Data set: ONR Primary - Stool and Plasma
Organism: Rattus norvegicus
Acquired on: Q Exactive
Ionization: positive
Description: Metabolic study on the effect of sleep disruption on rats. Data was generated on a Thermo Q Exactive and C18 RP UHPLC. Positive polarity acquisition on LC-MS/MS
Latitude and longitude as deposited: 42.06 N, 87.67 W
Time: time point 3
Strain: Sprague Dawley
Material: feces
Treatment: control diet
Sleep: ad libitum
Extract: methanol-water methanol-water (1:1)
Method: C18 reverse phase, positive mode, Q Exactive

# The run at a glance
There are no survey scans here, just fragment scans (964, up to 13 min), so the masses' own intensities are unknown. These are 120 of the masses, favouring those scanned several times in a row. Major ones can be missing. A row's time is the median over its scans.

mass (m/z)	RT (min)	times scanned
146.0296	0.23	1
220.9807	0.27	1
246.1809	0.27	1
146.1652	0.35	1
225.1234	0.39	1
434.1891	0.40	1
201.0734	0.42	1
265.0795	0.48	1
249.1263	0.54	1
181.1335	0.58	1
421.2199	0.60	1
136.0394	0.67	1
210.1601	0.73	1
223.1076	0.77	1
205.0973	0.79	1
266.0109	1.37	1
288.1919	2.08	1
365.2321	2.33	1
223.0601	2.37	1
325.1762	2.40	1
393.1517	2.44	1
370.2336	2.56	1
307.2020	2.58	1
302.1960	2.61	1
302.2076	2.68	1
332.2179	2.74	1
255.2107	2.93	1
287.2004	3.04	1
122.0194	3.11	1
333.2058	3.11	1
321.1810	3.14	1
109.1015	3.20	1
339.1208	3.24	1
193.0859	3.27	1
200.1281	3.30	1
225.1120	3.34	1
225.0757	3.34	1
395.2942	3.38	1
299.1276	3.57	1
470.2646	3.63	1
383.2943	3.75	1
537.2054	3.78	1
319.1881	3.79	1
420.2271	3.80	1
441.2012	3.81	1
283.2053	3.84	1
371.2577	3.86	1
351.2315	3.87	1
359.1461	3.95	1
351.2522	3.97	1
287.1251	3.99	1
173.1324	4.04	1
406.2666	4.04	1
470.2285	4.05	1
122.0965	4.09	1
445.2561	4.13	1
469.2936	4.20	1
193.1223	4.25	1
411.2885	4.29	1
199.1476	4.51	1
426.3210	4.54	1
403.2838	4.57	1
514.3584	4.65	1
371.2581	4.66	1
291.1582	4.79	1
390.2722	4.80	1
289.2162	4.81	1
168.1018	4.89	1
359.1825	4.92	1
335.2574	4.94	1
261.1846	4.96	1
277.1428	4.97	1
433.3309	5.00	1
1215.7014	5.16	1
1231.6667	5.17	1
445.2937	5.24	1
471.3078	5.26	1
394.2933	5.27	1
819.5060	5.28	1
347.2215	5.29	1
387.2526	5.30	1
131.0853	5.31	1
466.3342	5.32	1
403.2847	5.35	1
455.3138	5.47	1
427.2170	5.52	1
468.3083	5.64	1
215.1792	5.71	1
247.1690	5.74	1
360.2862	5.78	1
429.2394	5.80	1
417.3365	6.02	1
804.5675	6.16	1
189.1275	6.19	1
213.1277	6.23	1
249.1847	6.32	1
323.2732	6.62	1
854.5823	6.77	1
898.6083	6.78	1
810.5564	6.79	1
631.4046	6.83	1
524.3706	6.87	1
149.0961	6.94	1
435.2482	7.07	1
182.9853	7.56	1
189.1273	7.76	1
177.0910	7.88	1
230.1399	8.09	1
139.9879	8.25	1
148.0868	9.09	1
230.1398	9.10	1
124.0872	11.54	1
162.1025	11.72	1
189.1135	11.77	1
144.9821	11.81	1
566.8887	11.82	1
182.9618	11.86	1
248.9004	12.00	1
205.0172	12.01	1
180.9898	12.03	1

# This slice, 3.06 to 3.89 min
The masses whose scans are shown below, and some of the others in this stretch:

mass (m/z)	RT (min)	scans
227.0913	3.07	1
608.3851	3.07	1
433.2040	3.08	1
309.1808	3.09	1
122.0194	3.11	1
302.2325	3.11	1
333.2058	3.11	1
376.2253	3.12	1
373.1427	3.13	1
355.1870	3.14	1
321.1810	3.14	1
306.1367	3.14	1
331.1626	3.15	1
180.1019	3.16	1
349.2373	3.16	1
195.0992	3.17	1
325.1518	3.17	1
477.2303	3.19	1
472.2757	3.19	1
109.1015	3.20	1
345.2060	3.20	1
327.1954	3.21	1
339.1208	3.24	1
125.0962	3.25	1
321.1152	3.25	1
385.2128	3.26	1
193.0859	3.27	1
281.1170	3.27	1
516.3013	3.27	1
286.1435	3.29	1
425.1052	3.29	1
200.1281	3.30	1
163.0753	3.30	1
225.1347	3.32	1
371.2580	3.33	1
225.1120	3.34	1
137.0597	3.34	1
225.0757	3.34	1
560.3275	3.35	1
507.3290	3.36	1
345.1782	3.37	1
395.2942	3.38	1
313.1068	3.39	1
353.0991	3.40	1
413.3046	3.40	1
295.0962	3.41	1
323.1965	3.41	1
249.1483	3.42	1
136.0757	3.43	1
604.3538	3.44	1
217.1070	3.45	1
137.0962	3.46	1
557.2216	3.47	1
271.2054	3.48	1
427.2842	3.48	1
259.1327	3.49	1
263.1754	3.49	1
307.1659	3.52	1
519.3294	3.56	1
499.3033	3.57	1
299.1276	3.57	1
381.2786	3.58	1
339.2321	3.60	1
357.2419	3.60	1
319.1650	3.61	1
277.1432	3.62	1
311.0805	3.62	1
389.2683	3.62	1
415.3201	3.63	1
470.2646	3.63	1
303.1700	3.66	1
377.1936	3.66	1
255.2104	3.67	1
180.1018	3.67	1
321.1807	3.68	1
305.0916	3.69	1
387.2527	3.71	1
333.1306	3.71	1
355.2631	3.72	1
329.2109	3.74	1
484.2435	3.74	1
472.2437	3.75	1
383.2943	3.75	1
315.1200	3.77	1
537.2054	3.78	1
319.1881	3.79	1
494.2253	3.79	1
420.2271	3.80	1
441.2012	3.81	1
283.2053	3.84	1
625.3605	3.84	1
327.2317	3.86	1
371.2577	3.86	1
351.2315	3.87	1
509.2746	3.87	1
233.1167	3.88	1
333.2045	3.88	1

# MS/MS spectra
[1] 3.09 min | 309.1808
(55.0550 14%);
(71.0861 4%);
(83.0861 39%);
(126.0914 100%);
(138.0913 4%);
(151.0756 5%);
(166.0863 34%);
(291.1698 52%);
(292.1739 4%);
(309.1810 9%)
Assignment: C16H25N2O4+ fits the precursor's mass; [M+H]+ of C16H24N2O4. Structure not assigned.
Assigned peaks:
  55.0550 = C4H7+
  83.0861 = C6H11+
  126.0914 = C7H12NO+
  138.0913 = C8H12NO+
  151.0756 = C9H11O2+
  166.0863 = C9H12NO2+
  291.1698 = C16H23N2O3+
  309.1810 = C16H25N2O4+ (precursor)

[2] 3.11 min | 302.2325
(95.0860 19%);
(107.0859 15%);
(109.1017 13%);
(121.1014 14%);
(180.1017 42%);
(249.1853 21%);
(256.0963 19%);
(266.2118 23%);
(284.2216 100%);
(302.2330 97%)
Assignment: Ion formula probably C16H32NO4+.
Assigned peaks:
  95.0860 = C7H11+
  107.0859 = C8H11+
  109.1017 = C8H13+
  121.1014 = C9H13+
  249.1853 = C16H25O2+
  266.2118 = C16H28NO2+
  284.2216 = C16H30NO3+
  302.2330 = C16H32NO4+ (precursor)

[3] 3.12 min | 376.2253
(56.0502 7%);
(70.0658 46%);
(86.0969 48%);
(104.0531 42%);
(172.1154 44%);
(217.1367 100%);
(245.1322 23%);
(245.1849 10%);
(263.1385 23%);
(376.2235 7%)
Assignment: Ion C17H34N3O4S+, likely [M+H]+ of C17H33N3O4S; structure open. Likely class: Carboxylic acids and derivatives. This scan alone may not settle the call.
Assigned peaks:
  56.0502 = C3H6N+
  70.0658 = C4H8N+
  86.0969 = C5H12N+
  104.0531 = C4H10NS+
  172.1154 = C9H18NS+
  217.1367 = C10H21N2OS+
  245.1322 = C11H21N2O2S+
  376.2235 = C17H34N3O4S+ (precursor)

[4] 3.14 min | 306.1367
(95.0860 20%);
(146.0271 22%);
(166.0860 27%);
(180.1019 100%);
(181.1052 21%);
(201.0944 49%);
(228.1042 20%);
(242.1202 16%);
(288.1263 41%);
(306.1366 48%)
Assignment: Ion C13H24NO5S+, likely [M+H]+ of C13H23NO5S; structure open. This scan alone may not settle the call.
Assigned peaks:
  95.0860 = C7H11+
  146.0271 = C5H8NO2S+
  166.0860 = C9H12NO2+
  180.1019 = C10H14NO2+
  201.0944 = C10H17O2S+
  288.1263 = C13H22NO4S+
  306.1366 = C13H24NO5S+ (precursor)

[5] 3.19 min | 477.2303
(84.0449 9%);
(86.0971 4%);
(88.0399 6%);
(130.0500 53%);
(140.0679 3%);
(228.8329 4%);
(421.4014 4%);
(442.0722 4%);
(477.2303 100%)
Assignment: Ion formula C20H38NaO11+; adduct and structure open. This ion alone may not settle the call.

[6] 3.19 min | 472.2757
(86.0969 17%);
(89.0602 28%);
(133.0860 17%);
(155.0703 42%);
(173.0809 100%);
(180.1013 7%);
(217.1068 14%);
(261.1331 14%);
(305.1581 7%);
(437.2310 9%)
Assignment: Tentatively O=C(O)CCCCC(=O)OCCOCCOCCOCCOCCOCCOCCO or a related isomer (C20H38O11, [M+NH4]+).
Assigned peaks:
  89.0602 = C4H9O2+
  133.0860 = C6H13O3+
  155.0703 = C8H11O3+
  173.0809 = C8H13O4+
  180.1013 = C10H14NO2+
  217.1068 = C10H17O5+
Ranked candidates for C20H38O11 [M+NH4]+:
  O=C(O)CCCCC(=O)OCCOCCOCCOCCOCCOCCOCCO, p=42%
  none of these, p=58%

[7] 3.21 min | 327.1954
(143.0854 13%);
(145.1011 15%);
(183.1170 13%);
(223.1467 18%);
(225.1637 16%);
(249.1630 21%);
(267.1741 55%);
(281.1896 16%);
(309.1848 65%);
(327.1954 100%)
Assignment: Ion formula C21H27O3+; adduct and structure open.
Assigned peaks:
  143.0854 = C11H11+
  145.1011 = C11H13+
  183.1170 = C14H15+
  225.1637 = C17H21+
  267.1741 = C19H23O+
  281.1896 = C20H25O+
  309.1848 = C21H25O2+
  327.1954 = C21H27O3+ (precursor)

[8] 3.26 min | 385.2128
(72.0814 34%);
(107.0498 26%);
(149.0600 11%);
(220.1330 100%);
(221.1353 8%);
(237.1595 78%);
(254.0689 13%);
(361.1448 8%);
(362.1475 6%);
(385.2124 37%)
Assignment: Ion formula C22H29N2O4+; adduct and structure open.
Assigned peaks:
  72.0814 = C4H10N+
  107.0498 = C7H7O+
  149.0600 = C9H9O2+
  220.1330 = C13H18NO2+
  237.1595 = C13H21N2O2+
  254.0689 = C14H10N2O3+•
  385.2124 = C22H29N2O4+ (precursor)

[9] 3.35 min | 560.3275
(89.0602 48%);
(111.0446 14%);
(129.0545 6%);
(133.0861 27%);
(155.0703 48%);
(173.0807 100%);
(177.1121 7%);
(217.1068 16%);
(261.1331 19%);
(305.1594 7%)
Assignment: Tentatively O=C(O)CCCCC(=O)OCCOCCOCCOCCOCCOCCOCCOCCOCCO or a related isomer (C24H46O13, [M+NH4]+).
Assigned peaks:
  89.0602 = C4H9O2+
  111.0446 = C6H7O2+
  129.0545 = C6H9O3+
  133.0861 = C6H13O3+
  155.0703 = C8H11O3+
  173.0807 = C8H13O4+
  177.1121 = C8H17O4+
  217.1068 = C10H17O5+
  261.1331 = C12H21O6+
  305.1594 = C14H25O7+
Ranked candidates for C24H46O13 [M+NH4]+:
  O=C(O)CCCCC(=O)OCCOCCOCCOCCOCCOCCOCCOCCOCCO, p=41%
  none of these, p=59%

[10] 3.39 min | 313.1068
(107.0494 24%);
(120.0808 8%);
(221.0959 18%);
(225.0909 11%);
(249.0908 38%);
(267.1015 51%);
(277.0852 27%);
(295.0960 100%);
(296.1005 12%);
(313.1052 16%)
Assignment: Ion C18H17O5+, likely [M+H]+ of C18H16O5; structure open.
Assigned peaks:
  107.0494 = C7H7O+
  221.0959 = C16H13O+
  225.0909 = C15H13O2+
  249.0908 = C17H13O2+
  267.1015 = C17H15O3+
  295.0960 = C18H15O4+
  313.1052 = C18H17O5+ (precursor)

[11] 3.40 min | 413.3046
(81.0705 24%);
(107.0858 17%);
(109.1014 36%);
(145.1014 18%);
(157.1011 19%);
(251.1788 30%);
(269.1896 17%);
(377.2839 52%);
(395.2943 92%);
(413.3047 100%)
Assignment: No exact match. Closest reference: 5beta-Bufol, CC(CCCC(C)(O)CO)C1CCC2C3C(O)CC4CC(O)CCC4(C)C3CC(O)C12C ([M+H-2H2O]+ 417.3363), shifted by -4.0313 (-H4). Ion formula C27H41O3+. The link is tentative.
Assigned peaks:
  107.0858 = C8H11+
  109.1014 = C8H13+
  145.1014 = C11H13+
  157.1011 = C12H13+
  269.1896 = C19H25O+
  377.2839 = C27H37O+
  395.2943 = C27H39O2+
  413.3047 = C27H41O3+ (precursor)

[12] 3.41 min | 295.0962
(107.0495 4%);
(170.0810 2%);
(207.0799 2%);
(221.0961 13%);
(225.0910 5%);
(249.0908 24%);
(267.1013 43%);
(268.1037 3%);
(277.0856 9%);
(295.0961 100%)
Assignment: Appears at about the same time as scan 10, and the two masses fit one molecule, C18H16O5, as [M+H]+ there and [M+H-H2O]+ here. So this ion is probably C18H15O4+.
Assigned peaks:
  107.0495 = C7H7O+
  207.0799 = C15H11O+
  221.0961 = C16H13O+
  225.0910 = C15H13O2+
  249.0908 = C17H13O2+
  267.1013 = C17H15O3+
  277.0856 = C18H13O3+
  295.0961 = C18H15O4+ (precursor)

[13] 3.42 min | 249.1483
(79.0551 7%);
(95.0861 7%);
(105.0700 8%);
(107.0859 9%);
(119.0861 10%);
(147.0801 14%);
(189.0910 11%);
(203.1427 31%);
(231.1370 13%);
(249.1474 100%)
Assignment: Ion C15H21O3+, likely [M+H]+ of C15H20O3; structure open.
Assigned peaks:
  79.0551 = C6H7+
  95.0861 = C7H11+
  105.0700 = C8H9+
  107.0859 = C8H11+
  119.0861 = C9H11+
  147.0801 = C10H11O+
  189.0910 = C12H13O2+
  203.1427 = C14H19O+
  249.1474 = C15H21O3+ (precursor)

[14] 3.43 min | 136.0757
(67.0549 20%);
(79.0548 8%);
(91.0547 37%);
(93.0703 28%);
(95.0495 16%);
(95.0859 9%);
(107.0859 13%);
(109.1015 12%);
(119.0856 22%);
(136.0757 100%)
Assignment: Ion formula C8H10NO+; adduct and structure open.
Assigned peaks:
  67.0549 = C5H7+
  79.0548 = C6H7+
  91.0547 = C7H7+
  93.0703 = C7H9+
  95.0495 = C6H7O+
  136.0757 = C8H10NO+ (precursor)

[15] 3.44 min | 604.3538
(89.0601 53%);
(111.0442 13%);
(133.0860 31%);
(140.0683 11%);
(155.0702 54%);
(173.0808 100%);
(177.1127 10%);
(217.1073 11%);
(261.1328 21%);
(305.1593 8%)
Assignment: Tentatively O=C(O)CCCCC(=O)OCCOCCOCCOCCOCCOCCOCCOCCOCCOCCO or a related isomer (C26H50O14, [M+NH4]+).
Assigned peaks:
  89.0601 = C4H9O2+
  111.0442 = C6H7O2+
  133.0860 = C6H13O3+
  155.0702 = C8H11O3+
  173.0808 = C8H13O4+
  177.1127 = C8H17O4+
  217.1073 = C10H17O5+
  261.1328 = C12H21O6+
  305.1593 = C14H25O7+
Ranked candidates for C26H50O14 [M+NH4]+:
  O=C(O)CCCCC(=O)OCCOCCOCCOCCOCCOCCOCCOCCOCCOCCO, p=43%
  none of these, p=57%

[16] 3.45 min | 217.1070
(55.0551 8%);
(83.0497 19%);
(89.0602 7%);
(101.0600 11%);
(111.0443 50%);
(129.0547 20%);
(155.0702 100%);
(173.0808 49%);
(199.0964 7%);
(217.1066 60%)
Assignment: [M+H]+ of C10H16O5; best candidate, uncertain: Lactone G (AA-DEG), O=C1CCCCC(=O)OCCOCCO1.
Assigned peaks:
  55.0551 = C4H7+
  83.0497 = C5H7O+
  89.0602 = C4H9O2+
  101.0600 = C5H9O2+
  111.0443 = C6H7O2+
  129.0547 = C6H9O3+
  155.0702 = C8H11O3+
  173.0808 = C8H13O4+
  199.0964 = C10H15O4+
  217.1066 = C10H17O5+ (precursor)
Ranked candidates for C10H16O5 [M+H]+:
  Lactone G (AA-DEG), O=C1CCCCC(=O)OCCOCCO1, p=62%
  none of these, p=38%

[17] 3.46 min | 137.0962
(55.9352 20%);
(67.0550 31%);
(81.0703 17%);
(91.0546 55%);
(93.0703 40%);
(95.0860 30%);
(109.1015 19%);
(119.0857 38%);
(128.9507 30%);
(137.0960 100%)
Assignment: Ion formula C9H13O+; adduct and structure open.
Assigned peaks:
  67.0550 = C5H7+
  81.0703 = C6H9+
  91.0546 = C7H7+
  93.0703 = C7H9+
  95.0860 = C7H11+
  109.1015 = C8H13+
  119.0857 = C9H11+
  137.0960 = C9H13O+ (precursor)

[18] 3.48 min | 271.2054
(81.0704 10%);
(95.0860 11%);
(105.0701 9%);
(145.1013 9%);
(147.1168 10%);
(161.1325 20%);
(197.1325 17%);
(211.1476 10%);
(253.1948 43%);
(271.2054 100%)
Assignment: Ion formula C19H27O+; adduct and structure open. Likely class: Steroids and steroid derivatives.
Assigned peaks:
  81.0704 = C6H9+
  95.0860 = C7H11+
  105.0701 = C8H9+
  145.1013 = C11H13+
  147.1168 = C11H15+
  161.1325 = C12H17+
  197.1325 = C15H17+
  211.1476 = C16H19+
  253.1948 = C19H25+
  271.2054 = C19H27O+ (precursor)

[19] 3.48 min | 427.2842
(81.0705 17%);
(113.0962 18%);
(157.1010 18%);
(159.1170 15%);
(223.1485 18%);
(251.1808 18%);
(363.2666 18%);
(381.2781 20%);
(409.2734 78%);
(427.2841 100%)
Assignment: Ion formula C27H39O4+; adduct and structure open. Likely class: Steroids and steroid derivatives.
Assigned peaks:
  81.0705 = C6H9+
  113.0962 = C7H13O+
  157.1010 = C12H13+
  159.1170 = C12H15+
  223.1485 = C17H19+
  251.1808 = C19H23+
  381.2781 = C26H37O2+
  409.2734 = C27H37O3+
  427.2841 = C27H39O4+ (precursor)

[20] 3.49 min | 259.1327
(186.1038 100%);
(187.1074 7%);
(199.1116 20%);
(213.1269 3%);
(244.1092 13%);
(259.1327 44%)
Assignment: Ion formula C16H19O3+; adduct and structure open.
Assigned peaks:
  186.1038 = C13H14O+•
  199.1116 = C14H15O+
  244.1092 = C15H16O3+•
  259.1327 = C16H19O3+ (precursor)

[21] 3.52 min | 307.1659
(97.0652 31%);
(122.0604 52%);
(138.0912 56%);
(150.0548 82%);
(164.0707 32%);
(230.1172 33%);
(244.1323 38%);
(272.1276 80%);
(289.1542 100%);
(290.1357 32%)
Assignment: Ion formula C16H23N2O4+; adduct and structure open.
Assigned peaks:
  97.0652 = C6H9O+
  122.0604 = C7H8NO+
  138.0912 = C8H12NO+
  150.0548 = C8H8NO2+
  164.0707 = C9H10NO2+
  230.1172 = C14H16NO2+
  272.1276 = C16H18NO3+
  289.1542 = C16H21N2O3+

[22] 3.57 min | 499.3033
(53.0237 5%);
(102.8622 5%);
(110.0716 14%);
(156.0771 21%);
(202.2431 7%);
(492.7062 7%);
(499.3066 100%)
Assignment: Small ions: 156.0771 C6H10N3O2+, 110.0716 C5H8N3+. Often a marker: 110.0716 (histidine immonium); isomers are possible.

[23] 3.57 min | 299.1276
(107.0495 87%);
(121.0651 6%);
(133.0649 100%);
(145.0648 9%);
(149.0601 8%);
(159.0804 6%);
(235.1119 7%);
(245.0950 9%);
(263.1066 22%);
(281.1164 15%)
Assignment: [M+H]+, C18H18O4, O=C1OCC(Cc2cccc(O)c2)C1Cc1cccc(O)c1, Enterolactone [level 2].
Assigned peaks:
  107.0495 = C7H7O+ (*Cc1cccc(O)c1)
  121.0651 = C8H9O+
  133.0649 = C9H9O+
  145.0648 = C10H9O+
  149.0601 = C9H9O2+
  159.0804 = C11H11O+
  235.1119 = C17H15O+
  263.1066 = C18H15O2+

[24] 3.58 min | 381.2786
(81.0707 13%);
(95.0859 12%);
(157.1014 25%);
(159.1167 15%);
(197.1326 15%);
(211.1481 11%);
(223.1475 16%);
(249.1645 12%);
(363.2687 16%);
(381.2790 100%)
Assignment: Ion formula C26H37O2+; adduct and structure open.
Assigned peaks:
  81.0707 = C6H9+
  95.0859 = C7H11+
  157.1014 = C12H13+
  159.1167 = C12H15+
  197.1326 = C15H17+
  211.1481 = C16H19+
  249.1645 = C19H21+
  363.2687 = C26H35O+
  381.2790 = C26H37O2+ (precursor)

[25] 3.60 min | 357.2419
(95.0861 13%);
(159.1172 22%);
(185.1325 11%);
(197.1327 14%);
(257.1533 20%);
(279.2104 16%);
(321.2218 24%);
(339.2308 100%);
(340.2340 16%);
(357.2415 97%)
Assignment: Ion formula C23H33O3+; adduct and structure open.

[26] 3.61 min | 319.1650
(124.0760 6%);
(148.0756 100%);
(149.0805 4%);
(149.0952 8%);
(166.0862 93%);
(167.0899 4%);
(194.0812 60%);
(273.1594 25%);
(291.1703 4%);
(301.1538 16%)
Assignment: Ion C17H23N2O4+, likely [M+H]+ of C17H22N2O4; structure open.
Assigned peaks:
  124.0760 = C7H10NO+
  148.0756 = C9H10NO+
  166.0862 = C9H12NO2+
  194.0812 = C10H12NO3+
  273.1594 = C16H21N2O2+

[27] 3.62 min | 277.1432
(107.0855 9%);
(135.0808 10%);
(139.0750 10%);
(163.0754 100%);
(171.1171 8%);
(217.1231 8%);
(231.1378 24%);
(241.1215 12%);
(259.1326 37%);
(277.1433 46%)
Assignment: Ion formula C16H21O4+; adduct and structure open.
Assigned peaks:
  107.0855 = C8H11+
  135.0808 = C9H11O+
  139.0750 = C8H11O2+
  163.0754 = C10H11O2+
  171.1171 = C13H15+
  217.1231 = C14H17O2+
  231.1378 = C15H19O2+
  259.1326 = C16H19O3+
  277.1433 = C16H21O4+ (precursor)

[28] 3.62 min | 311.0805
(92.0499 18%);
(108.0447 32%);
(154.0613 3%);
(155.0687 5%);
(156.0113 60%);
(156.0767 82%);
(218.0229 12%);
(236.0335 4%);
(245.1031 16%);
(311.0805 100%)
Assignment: [M+H]+ of Sulfadimethoxine (C12H14N4O4S); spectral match. n1c(OC)cc(NS(=O)(=O)c2ccc(N)cc2)nc1OC The spectrum does not separate it from Sulfadoxine (COc1ncnc(NS(=O)(=O)c2ccc(N)cc2)c1OC). (Benzenoids > Benzene and substituted derivatives).
Assigned peaks:
  92.0499 = C6H6N+
  108.0447 = C6H6NO+
  154.0613 = C6H8N3O2+
  156.0113 = C6H6NO2S+
  156.0767 = C6H10N3O2+
  218.0229 = C6H8N3O4S+
  245.1031 = C12H13N4O2+
  311.0805 = C12H15N4O4S+ (precursor)

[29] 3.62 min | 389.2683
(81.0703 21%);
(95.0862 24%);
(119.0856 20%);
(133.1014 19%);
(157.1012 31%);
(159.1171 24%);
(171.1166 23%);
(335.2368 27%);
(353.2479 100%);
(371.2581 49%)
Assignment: Ion formula C24H37O4+; adduct and structure open. Likely class: Steroids and steroid derivatives.
Assigned peaks:
  81.0703 = C6H9+
  95.0862 = C7H11+
  119.0856 = C9H11+
  133.1014 = C10H13+
  157.1012 = C12H13+
  159.1171 = C12H15+
  171.1166 = C13H15+
  335.2368 = C24H31O+
  353.2479 = C24H33O2+
  371.2581 = C24H35O3+

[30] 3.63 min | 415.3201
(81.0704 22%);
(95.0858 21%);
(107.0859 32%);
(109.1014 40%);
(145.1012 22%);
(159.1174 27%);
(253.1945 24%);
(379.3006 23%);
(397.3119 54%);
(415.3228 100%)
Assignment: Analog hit: cholestan-6-oxo-3,5-diol (LMST01010126) | CC(C)CCCC(C)C1CCC2C3CC(=O)C4(O)CC(O)CCC4(C)C3CCC12C | [M+H-H2O]+ | delta +13.9793 | +O -H2. Ion formula C27H43O3+. The formula is firmer than the structure.
Assigned peaks:
  81.0704 = C6H9+
  95.0858 = C7H11+
  107.0859 = C8H11+
  109.1014 = C8H13+
  145.1012 = C11H13+
  159.1174 = C12H15+
  253.1945 = C19H25+
  379.3006 = C27H39O+
  397.3119 = C27H41O2+
  415.3228 = C27H43O3+ (precursor)

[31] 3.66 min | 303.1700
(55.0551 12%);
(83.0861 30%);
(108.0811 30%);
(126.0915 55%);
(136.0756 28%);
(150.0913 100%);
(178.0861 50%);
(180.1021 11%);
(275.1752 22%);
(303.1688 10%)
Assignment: Ion formula C17H23N2O3+; adduct and structure open.
Assigned peaks:
  55.0551 = C4H7+
  83.0861 = C6H11+
  108.0811 = C7H10N+
  126.0915 = C7H12NO+
  136.0756 = C8H10NO+
  150.0913 = C9H12NO+
  178.0861 = C10H12NO2+
  180.1021 = C10H14NO2+
  275.1752 = C16H23N2O2+
  303.1688 = C17H23N2O3+ (precursor)

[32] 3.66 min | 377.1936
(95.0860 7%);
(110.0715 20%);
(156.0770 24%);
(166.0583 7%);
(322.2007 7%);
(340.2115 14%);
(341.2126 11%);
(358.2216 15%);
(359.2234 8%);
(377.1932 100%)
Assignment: Small ions: 156.0770 C6H10N3O2+, 110.0715 C5H8N3+, 95.0860 C7H11+. Often a marker: 110.0715 (histidine immonium); isomers are possible.

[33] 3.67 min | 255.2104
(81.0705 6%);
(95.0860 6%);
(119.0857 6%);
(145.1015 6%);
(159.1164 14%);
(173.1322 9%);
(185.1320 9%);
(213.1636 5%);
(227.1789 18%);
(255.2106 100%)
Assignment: Ion formula C19H27+; adduct and structure open.
Assigned peaks:
  81.0705 = C6H9+
  95.0860 = C7H11+
  119.0857 = C9H11+
  145.1015 = C11H13+
  159.1164 = C12H15+
  173.1322 = C13H17+
  185.1320 = C14H17+
  213.1636 = C16H21+
  227.1789 = C17H23+
  255.2106 = C19H27+ (precursor)

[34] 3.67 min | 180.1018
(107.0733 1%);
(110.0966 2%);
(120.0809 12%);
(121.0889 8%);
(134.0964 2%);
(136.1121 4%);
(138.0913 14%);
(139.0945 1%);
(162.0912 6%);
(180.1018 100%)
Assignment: Ion formula C10H14NO2+; adduct and structure open.
Assigned peaks:
  110.0966 = C7H12N+
  120.0809 = C8H10N+
  121.0889 = C8H11N+•
  134.0964 = C9H12N+
  136.1121 = C9H14N+
  138.0913 = C8H12NO+
  162.0912 = C10H12NO+
  180.1018 = C10H14NO2+ (precursor)

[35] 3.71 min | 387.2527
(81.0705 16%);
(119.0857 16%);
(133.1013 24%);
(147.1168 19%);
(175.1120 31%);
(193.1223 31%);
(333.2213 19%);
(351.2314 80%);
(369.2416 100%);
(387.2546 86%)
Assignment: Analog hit: cholic acid | CC(CCC(=O)O)C1CCC2C3C(O)CC4CC(O)CCC4(C)C3CC(O)C12C | [M+H-H2O]+ | delta -4.0313 | -H4. Ion formula C24H35O4+. The link is tentative.
Assigned peaks:
  81.0705 = C6H9+
  119.0857 = C9H11+
  133.1013 = C10H13+
  147.1168 = C11H15+
  193.1223 = C12H17O2+
  333.2213 = C24H29O+
  351.2314 = C24H31O2+
  369.2416 = C24H33O3+
  387.2546 = C24H35O4+ (precursor)

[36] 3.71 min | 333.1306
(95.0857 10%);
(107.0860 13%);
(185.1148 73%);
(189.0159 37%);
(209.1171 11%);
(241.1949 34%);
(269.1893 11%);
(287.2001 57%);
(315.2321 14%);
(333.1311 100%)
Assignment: Ion formula C16H22NaO6+; adduct and structure open.
Assigned peaks:
  95.0857 = C7H11+
  107.0860 = C8H11+
  185.1148 = C8H18NaO3+
  189.0159 = C8H6NaO4+
  209.1171 = C12H17O3+
  333.1311 = C16H22NaO6+ (precursor)

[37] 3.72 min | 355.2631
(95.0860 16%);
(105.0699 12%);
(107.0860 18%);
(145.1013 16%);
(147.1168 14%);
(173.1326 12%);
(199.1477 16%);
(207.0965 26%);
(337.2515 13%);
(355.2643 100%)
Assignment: Ion formula C24H35O2+; adduct and structure open.
Assigned peaks:
  95.0860 = C7H11+
  105.0699 = C8H9+
  107.0860 = C8H11+
  145.1013 = C11H13+
  147.1168 = C11H15+
  173.1326 = C13H17+
  199.1477 = C15H19+
  355.2643 = C24H35O2+ (precursor)
Ranked candidates for C24H38O4 [M+H-2H2O]+:
  Apocholic acid, CC(CCC(=O)O)C1CCC2=C3CCC4CC(O)CCC4(C)C3CC(O)C21C, p=33%
  CC(CCC(=O)O)C1CCC2C3C(O)CC4CCC=CC4(C)C3CC(O)C12C, p=11%
  none of these, p=56%

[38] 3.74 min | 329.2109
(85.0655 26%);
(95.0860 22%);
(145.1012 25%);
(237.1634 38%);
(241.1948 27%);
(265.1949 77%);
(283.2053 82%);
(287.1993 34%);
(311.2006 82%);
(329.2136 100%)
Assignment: Ion formula C21H29O3+; adduct and structure open.
Assigned peaks:
  85.0655 = C5H9O+
  95.0860 = C7H11+
  145.1012 = C11H13+
  237.1634 = C18H21+
  241.1948 = C18H25+
  265.1949 = C20H25+
  283.2053 = C20H27O+
  311.2006 = C21H27O2+
  329.2136 = C21H29O3+ (precursor)
Ranked candidates for C21H28O3 [M+H]+:
  CC1OC(=O)C23CCC4C(CCC5CC(=O)CCC54C)C2=CCC13 (in silico), p=12%
  none of these, p=88%

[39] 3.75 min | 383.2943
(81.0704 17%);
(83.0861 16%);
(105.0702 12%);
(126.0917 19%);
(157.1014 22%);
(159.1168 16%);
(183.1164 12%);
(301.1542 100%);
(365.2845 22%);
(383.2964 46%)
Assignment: Ion formula C26H39O2+; adduct and structure open.

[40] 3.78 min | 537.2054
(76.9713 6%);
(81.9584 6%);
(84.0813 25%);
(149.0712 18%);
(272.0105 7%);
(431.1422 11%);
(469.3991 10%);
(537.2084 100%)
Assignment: [M+H]+ of C29H32N2O6S; best candidate, uncertain: Semotiadil, COc1ccc(OCCCN(C)CCOc2ccc3c(c2)OCO3)c(C2Sc3ccccc3N(C)C2=O)c1.
Assigned peaks:
  84.0813 = C5H10N+
  149.0712 = C8H9N2O+
  431.1422 = C25H23N2O3S+
  537.2084 = C29H33N2O6S+ (precursor)
Ranked candidates for C29H32N2O6S [M+H]+:
  Semotiadil, COc1ccc(OCCCN(C)CCOc2ccc3c(c2)OCO3)c(C2Sc3ccccc3N(C)C2=O)c1, p=64%
  none of these, p=36%

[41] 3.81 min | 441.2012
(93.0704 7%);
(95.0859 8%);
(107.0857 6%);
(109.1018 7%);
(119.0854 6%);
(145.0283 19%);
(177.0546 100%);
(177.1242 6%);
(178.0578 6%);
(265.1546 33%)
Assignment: Ion C24H29N2O6+, likely [M+H]+ of C24H28N2O6; structure open. Likely class: Cinnamic acids and derivatives.
Assigned peaks:
  93.0704 = C7H9+
  95.0859 = C7H11+
  107.0857 = C8H11+
  109.1018 = C8H13+
  119.0854 = C9H11+
  145.0283 = C9H5O2+
  177.0546 = C10H9O3+
  177.1242 = C7H17N2O3+
  265.1546 = C14H21N2O3+

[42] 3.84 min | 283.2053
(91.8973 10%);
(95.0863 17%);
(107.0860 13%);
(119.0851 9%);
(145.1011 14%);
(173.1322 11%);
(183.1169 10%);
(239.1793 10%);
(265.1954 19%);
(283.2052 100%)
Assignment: Ion formula C20H27O+; adduct and structure open. Likely class: Steroids and steroid derivatives.
Assigned peaks:
  95.0863 = C7H11+
  107.0860 = C8H11+
  119.0851 = C9H11+
  145.1011 = C11H13+
  173.1322 = C13H17+
  183.1169 = C14H15+
  239.1793 = C18H23+
  265.1954 = C20H25+
  283.2052 = C20H27O+ (precursor)

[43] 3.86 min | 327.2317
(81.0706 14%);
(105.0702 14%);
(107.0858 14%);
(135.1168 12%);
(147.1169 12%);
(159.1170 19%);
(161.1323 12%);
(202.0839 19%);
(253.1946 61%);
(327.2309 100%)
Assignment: Ion formula C22H31O2+; adduct and structure open.
Assigned peaks:
  81.0706 = C6H9+
  105.0702 = C8H9+
  107.0858 = C8H11+
  135.1168 = C10H15+
  147.1169 = C11H15+
  159.1170 = C12H15+
  161.1323 = C12H17+
  253.1946 = C19H25+
  327.2309 = C22H31O2+ (precursor)

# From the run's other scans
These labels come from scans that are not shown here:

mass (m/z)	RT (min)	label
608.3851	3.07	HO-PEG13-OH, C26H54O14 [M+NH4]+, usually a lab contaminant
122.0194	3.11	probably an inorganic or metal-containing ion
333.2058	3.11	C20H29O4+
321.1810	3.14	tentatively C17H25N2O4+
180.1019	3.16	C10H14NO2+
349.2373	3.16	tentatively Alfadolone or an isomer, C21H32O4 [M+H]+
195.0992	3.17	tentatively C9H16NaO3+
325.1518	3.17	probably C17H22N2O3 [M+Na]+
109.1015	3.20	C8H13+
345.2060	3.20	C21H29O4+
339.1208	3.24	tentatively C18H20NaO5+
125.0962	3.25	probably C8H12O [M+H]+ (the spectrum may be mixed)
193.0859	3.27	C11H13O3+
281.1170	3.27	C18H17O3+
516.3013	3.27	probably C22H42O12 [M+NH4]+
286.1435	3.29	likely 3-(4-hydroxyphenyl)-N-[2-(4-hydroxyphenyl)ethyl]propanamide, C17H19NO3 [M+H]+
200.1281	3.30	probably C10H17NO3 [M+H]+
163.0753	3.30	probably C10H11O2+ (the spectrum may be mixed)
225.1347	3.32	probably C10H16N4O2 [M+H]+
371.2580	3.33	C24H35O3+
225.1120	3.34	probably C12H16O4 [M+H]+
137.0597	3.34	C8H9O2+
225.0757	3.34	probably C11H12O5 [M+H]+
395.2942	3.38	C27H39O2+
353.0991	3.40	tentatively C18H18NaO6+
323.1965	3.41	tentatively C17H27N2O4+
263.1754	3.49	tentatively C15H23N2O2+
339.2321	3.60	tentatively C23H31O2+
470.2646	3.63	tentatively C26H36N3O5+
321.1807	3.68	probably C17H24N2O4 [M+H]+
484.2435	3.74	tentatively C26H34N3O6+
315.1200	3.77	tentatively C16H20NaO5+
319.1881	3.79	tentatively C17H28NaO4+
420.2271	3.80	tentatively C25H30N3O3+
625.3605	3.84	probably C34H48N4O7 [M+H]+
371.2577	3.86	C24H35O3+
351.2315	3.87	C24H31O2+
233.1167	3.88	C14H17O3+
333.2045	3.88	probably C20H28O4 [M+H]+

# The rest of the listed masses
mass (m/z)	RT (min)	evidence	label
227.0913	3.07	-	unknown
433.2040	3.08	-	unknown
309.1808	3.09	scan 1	probably C16H24N2O4 [M+H]+
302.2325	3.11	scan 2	tentatively C16H32NO4+
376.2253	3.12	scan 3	probably C17H33N3O4S [M+H]+
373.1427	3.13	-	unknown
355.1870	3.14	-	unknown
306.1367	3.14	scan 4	probably C13H23NO5S [M+H]+
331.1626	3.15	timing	probably [M+Na]+ of the molecule that gives 309.1808 (C16H24N2O4)
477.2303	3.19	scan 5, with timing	probably [M+Na]+ of the molecule that gives 472.2757 (tentatively O=C(O)CCCCC(=O)OCCOCCOCCOCCOCCOCCOCCO or an isomer), usually a lab contaminant
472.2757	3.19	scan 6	tentatively O=C(O)CCCCC(=O)OCCOCCOCCOCCOCCOCCOCCO or an isomer, C20H38O11 [M+NH4]+, usually a lab contaminant
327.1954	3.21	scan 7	C21H27O3+
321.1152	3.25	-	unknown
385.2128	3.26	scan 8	C22H29N2O4+
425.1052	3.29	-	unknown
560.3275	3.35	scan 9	tentatively O=C(O)CCCCC(=O)OCCOCCOCCOCCOCCOCCOCCOCCOCCO or an isomer, C24H46O13 [M+NH4]+, usually a lab contaminant
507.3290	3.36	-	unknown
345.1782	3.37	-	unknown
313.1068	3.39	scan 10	probably C18H16O5 [M+H]+
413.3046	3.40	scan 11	C27H41O3+
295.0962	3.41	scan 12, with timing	probably [M+H-H2O]+ of the molecule that gives 313.1068 (C18H16O5)
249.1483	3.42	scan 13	probably C15H20O3 [M+H]+
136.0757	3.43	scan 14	C8H10NO+
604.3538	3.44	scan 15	tentatively O=C(O)CCCCC(=O)OCCOCCOCCOCCOCCOCCOCCOCCOCCOCCO or an isomer, C26H50O14 [M+NH4]+, usually a lab contaminant
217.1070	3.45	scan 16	tentatively Lactone G (AA-DEG), C10H16O5 [M+H]+, usually a lab contaminant
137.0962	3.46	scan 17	C9H13O+
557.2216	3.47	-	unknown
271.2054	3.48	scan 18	C19H27O+
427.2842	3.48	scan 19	C27H39O4+
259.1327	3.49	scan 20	C16H19O3+
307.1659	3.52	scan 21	C16H23N2O4+
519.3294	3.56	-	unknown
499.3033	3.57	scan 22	unknown
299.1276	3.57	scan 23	putatively Enterolactone, C18H18O4 [M+H]+
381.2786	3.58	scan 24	C26H37O2+
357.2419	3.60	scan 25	probably C23H33O3+
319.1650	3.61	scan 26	probably C17H22N2O4 [M+H]+
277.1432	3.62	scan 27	C16H21O4+
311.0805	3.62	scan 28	putatively Sulfadimethoxine or an isomer, C12H14N4O4S [M+H]+, often an added standard
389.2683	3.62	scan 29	C24H37O4+
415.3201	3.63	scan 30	C27H43O3+
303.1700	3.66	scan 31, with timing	probably [M+H-H2O]+ of the molecule that gives 321.1807 (C17H24N2O4)
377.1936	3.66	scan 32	unknown
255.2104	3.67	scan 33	C19H27+
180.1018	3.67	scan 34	C10H14NO2+
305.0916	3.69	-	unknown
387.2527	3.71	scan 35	C24H35O4+
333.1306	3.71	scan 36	C16H22NaO6+
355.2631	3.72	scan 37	C24H35O2+
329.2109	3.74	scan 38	C21H29O3+
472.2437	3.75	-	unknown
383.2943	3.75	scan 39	probably C26H39O2+
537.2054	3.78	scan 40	tentatively Semotiadil, C29H32N2O6S [M+H]+
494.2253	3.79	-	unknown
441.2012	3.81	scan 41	probably C24H28N2O6 [M+H]+
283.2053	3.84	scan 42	C20H27O+
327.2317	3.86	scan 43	C22H31O2+
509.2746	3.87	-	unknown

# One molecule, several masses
- At 3.09 min, 2 masses probably come from one molecule, C16H24N2O4: 309.1808 [M+H]+ and 331.1626 [M+Na]+.
- At 3.19 min, 2 masses probably come from one molecule, tentatively O=C(O)CCCCC(=O)OCCOCCOCCOCCOCCOCCOCCO or an isomer (C20H38O11), usually a lab contaminant: 472.2757 [M+NH4]+ and 477.2303 [M+Na]+.
- At 3.39 min, 2 masses probably come from one molecule, C18H16O5: 313.1068 [M+H]+ and 295.0962 [M+H-H2O]+.
- At 3.68 min, 2 masses probably come from one molecule, C17H24N2O4: 321.1807 [M+H]+ and 303.1700 [M+H-H2O]+.